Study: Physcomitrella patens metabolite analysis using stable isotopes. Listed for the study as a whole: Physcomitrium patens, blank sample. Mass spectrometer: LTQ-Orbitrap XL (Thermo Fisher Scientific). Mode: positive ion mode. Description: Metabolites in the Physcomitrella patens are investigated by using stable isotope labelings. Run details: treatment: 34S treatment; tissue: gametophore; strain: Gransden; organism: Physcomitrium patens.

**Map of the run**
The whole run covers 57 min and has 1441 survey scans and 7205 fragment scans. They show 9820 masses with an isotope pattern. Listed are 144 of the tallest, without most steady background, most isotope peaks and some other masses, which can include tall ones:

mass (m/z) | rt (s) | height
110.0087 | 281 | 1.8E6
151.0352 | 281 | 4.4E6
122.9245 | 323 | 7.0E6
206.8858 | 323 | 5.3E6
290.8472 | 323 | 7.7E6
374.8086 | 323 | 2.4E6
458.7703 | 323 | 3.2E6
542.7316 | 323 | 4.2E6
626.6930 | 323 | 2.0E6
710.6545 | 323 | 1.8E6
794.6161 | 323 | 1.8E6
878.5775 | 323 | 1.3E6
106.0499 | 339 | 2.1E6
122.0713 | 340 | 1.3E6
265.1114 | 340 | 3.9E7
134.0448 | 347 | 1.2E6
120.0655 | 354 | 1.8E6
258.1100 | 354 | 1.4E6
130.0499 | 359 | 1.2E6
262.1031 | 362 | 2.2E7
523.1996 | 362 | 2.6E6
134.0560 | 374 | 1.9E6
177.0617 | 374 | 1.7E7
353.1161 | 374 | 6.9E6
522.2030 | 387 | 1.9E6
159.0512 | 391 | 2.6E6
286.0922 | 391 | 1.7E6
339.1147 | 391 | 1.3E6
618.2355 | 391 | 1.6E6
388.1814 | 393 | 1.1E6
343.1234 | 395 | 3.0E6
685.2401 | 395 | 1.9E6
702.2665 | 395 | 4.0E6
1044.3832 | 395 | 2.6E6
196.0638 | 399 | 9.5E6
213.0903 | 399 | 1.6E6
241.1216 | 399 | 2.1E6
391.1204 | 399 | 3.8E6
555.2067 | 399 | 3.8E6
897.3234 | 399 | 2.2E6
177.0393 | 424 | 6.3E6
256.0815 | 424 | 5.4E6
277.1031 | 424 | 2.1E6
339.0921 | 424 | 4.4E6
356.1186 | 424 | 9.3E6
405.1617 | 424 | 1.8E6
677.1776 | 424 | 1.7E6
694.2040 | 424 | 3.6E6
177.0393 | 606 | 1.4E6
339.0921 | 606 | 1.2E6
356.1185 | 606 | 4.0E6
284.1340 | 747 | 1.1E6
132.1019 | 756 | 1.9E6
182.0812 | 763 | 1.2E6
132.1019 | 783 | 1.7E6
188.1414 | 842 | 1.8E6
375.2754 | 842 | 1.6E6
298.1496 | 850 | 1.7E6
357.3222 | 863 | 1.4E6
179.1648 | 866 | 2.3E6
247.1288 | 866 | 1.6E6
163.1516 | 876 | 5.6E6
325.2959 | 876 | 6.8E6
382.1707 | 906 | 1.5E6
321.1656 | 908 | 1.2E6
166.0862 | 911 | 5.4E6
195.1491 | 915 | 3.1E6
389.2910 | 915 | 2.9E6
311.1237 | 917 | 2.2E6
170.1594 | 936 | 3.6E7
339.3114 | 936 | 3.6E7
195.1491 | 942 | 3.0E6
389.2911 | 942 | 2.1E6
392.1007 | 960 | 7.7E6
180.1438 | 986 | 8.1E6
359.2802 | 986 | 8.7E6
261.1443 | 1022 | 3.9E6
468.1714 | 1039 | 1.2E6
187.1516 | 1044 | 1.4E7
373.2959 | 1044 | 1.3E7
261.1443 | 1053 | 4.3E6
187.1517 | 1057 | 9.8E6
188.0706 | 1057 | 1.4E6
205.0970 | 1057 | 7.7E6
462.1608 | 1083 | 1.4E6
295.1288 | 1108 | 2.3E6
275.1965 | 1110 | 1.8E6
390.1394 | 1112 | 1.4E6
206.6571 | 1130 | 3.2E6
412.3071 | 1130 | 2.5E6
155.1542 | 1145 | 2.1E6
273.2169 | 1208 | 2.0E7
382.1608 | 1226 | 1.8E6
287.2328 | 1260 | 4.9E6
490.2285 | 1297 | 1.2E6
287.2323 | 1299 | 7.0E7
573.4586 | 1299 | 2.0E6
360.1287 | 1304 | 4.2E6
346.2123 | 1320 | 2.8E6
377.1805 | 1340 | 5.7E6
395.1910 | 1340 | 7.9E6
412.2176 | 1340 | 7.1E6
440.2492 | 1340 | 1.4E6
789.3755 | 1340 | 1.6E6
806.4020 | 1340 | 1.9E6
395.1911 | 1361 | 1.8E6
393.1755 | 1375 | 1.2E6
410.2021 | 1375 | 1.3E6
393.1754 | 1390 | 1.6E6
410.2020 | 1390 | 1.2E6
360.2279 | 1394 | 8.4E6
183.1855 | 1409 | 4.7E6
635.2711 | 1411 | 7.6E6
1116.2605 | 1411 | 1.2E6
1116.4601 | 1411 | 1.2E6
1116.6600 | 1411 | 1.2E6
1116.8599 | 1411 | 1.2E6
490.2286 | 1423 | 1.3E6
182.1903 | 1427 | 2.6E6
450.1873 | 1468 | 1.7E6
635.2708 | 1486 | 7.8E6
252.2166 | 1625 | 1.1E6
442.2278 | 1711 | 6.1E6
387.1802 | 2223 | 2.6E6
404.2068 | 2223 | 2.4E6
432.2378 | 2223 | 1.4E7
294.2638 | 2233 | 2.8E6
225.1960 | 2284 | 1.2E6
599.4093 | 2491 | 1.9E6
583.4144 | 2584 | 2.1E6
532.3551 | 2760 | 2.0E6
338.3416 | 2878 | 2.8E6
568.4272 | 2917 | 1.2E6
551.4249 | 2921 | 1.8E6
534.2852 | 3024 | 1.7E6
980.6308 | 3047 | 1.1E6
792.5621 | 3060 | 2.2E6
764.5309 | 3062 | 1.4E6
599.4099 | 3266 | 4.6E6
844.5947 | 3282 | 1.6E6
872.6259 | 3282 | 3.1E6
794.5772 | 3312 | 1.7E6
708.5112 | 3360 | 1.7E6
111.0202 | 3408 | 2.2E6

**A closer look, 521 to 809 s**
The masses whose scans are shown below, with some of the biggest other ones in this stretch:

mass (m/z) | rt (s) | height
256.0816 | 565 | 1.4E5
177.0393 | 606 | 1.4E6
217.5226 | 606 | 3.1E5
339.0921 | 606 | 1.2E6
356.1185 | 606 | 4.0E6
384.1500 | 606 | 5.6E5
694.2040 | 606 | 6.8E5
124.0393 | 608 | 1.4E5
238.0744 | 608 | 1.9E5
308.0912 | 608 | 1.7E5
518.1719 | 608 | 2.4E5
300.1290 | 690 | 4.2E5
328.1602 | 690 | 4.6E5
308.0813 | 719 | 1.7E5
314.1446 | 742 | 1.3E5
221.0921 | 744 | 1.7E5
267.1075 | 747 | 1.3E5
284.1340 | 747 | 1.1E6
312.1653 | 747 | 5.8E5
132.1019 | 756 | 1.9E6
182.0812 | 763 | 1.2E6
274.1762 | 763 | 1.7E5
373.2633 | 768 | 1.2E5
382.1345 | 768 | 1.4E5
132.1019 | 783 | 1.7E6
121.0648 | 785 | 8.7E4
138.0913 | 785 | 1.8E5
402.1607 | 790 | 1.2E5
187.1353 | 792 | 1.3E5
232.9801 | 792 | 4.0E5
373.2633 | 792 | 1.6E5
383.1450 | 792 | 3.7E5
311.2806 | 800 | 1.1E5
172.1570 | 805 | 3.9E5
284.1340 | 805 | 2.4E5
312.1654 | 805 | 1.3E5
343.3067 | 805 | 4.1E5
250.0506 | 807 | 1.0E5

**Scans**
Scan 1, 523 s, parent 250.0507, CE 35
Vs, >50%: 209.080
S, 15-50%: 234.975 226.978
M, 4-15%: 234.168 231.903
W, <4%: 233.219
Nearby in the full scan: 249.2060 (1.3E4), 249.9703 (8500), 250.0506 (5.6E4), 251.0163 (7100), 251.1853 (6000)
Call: Likely inorganic or metal-containing ion. This scan alone may not settle the call. (p = 0.78)

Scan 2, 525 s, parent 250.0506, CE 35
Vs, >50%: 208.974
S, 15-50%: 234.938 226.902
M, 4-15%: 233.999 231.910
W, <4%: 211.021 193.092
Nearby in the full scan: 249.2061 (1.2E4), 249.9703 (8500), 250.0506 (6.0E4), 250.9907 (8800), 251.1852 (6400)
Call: Likely inorganic or metal-containing ion. (p = 0.65)

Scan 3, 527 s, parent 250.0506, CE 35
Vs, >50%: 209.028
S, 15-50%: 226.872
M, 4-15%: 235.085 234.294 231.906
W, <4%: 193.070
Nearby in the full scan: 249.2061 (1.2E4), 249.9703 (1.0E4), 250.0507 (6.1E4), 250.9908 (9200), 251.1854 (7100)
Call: Likely inorganic or metal-containing ion. This scan alone may not settle the call. (p = 0.78)

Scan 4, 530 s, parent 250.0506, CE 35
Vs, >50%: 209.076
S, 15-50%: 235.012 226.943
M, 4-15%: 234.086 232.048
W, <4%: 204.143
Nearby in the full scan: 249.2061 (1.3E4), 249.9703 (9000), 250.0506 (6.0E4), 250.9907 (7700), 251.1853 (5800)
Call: Likely inorganic or metal-containing ion. This scan alone may not settle the call. (p = 0.78)

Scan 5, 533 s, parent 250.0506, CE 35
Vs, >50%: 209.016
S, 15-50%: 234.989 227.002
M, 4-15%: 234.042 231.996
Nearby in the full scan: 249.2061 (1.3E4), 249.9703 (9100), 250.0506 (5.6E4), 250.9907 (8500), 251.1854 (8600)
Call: Likely inorganic or metal-containing ion. This scan alone may not settle the call. (p = 0.78)

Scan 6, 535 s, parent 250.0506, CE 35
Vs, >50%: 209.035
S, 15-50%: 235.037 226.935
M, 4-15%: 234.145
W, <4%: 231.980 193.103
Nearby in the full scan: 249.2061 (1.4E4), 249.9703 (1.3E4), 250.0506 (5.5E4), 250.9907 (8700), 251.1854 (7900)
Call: Likely inorganic or metal-containing ion. This scan alone may not settle the call. (p = 0.78)

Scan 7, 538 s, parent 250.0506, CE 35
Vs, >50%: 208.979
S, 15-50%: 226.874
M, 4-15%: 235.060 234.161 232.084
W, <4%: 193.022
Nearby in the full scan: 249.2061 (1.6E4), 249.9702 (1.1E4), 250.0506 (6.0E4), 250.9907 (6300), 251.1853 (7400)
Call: Likely inorganic or metal-containing ion. This scan alone may not settle the call. (p = 0.78)

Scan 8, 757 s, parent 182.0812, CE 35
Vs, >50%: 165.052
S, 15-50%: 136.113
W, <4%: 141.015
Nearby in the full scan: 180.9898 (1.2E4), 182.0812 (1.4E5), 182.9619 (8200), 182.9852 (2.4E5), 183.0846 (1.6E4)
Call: Composition C9H12NO3+; not identified further. This scan alone may not settle the call.

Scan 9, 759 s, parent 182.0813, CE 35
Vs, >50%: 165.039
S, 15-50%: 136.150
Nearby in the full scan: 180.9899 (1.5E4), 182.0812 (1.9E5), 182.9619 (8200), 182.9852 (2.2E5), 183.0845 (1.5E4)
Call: Composition C9H12NO3+; not identified further. This scan alone may not settle the call. Some main peaks are unassigned, so the spectrum may be mixed.

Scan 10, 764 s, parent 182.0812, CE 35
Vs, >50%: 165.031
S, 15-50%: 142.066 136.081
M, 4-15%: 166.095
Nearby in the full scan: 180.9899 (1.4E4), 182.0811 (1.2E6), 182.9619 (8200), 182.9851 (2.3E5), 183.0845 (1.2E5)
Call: Composition C9H12NO3+; not identified further. This scan alone may not settle the call. Some main peaks are unassigned, so the spectrum may be mixed.

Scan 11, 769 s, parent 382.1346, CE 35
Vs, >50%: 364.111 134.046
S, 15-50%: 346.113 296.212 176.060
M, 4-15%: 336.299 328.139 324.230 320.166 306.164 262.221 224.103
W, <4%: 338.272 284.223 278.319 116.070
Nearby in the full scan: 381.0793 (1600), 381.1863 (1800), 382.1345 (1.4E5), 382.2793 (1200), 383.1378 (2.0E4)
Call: Tentative composition C14H24NO11+. (p = 0.54).
Peak formulas, by exact mass: 134.046: C4H8NO4+; 346.113: C14H20NO9+ (loss of 2 H2O)

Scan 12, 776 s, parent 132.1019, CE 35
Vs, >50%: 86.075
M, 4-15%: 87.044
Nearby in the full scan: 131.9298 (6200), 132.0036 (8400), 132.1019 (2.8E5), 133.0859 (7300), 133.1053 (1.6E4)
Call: Tentative composition C6H14NO2+. Some main peaks are unassigned, so the spectrum may be mixed.

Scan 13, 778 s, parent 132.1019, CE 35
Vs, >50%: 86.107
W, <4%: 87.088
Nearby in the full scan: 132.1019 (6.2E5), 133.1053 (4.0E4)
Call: Composition C6H14NO2+; not identified further. This scan alone may not settle the call. Some main peaks are unassigned, so the spectrum may be mixed.

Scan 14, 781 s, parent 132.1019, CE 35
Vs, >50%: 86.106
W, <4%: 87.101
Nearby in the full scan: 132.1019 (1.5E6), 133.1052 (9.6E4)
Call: Composition C6H14NO2+; not identified further. This scan alone may not settle the call. Some main peaks are unassigned, so the spectrum may be mixed.

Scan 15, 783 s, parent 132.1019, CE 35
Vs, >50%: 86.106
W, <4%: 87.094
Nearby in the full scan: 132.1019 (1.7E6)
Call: Composition C6H14NO2+; not identified further. This scan alone may not settle the call. Some main peaks are unassigned, so the spectrum may be mixed.

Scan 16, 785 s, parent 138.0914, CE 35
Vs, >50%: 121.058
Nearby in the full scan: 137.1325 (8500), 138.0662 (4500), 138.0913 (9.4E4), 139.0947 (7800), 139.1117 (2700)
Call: Tentative composition C8H12NO+. This scan alone may not settle the call. Some main peaks are unassigned, so the spectrum may be mixed.

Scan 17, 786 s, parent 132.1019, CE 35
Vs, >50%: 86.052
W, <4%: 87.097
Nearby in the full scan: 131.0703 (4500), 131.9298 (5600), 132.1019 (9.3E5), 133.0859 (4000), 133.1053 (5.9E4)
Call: Tentative composition C6H14NO2+. Some main peaks are unassigned, so the spectrum may be mixed.

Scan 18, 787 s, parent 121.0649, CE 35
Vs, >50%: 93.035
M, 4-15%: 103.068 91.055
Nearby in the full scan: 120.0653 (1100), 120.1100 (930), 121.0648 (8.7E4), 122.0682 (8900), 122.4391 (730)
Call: Tentative composition C8H9O+. This ion alone may not settle the call. (p = 0.87).
Peak formulas, by exact mass: 91.055: C7H7+ (loss of CH2O); 93.035: C6H5O+ (loss of C2H4)

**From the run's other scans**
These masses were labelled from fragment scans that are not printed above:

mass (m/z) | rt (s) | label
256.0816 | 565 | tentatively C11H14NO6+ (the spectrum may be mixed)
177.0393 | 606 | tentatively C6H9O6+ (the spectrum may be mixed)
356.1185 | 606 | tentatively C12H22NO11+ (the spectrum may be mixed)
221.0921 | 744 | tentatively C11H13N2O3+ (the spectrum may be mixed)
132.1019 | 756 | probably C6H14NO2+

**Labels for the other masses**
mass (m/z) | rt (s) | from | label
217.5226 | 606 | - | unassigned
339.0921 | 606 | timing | probably [M+H]+ of the molecule that gives 356.1185 (tentatively C12H18O11)
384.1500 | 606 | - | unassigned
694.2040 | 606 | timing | probably [2M+NH4]+ of the molecule that gives 356.1185 (tentatively C12H18O11)
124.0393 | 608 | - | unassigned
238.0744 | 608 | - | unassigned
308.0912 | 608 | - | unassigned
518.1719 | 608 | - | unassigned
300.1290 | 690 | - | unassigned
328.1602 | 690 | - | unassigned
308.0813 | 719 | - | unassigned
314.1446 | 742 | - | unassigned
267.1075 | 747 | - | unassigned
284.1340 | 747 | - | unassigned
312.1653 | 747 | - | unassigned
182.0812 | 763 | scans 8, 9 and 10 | probably C9H12NO3+
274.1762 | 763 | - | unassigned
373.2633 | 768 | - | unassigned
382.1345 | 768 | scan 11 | tentatively C14H24NO11+
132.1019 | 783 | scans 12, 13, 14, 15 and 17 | tentatively C6H14NO2+ (the spectrum may be mixed)
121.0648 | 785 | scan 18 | tentatively C8H9O+
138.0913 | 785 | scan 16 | tentatively C8H12NO+ (the spectrum may be mixed)
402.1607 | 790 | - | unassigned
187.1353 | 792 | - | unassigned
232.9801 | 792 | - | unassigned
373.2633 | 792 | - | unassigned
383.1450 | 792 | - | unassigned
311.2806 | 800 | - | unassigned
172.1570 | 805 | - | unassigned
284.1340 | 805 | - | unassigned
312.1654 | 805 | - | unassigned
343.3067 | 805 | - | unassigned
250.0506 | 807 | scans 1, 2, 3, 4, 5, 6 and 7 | probably an inorganic or metal-containing ion

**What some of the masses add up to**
- At 606 s, 3 masses probably come from one molecule, C12H18O11: 356.1185 [M+NH4]+, 339.0921 [M+H]+ and 694.2040 [2M+NH4]+.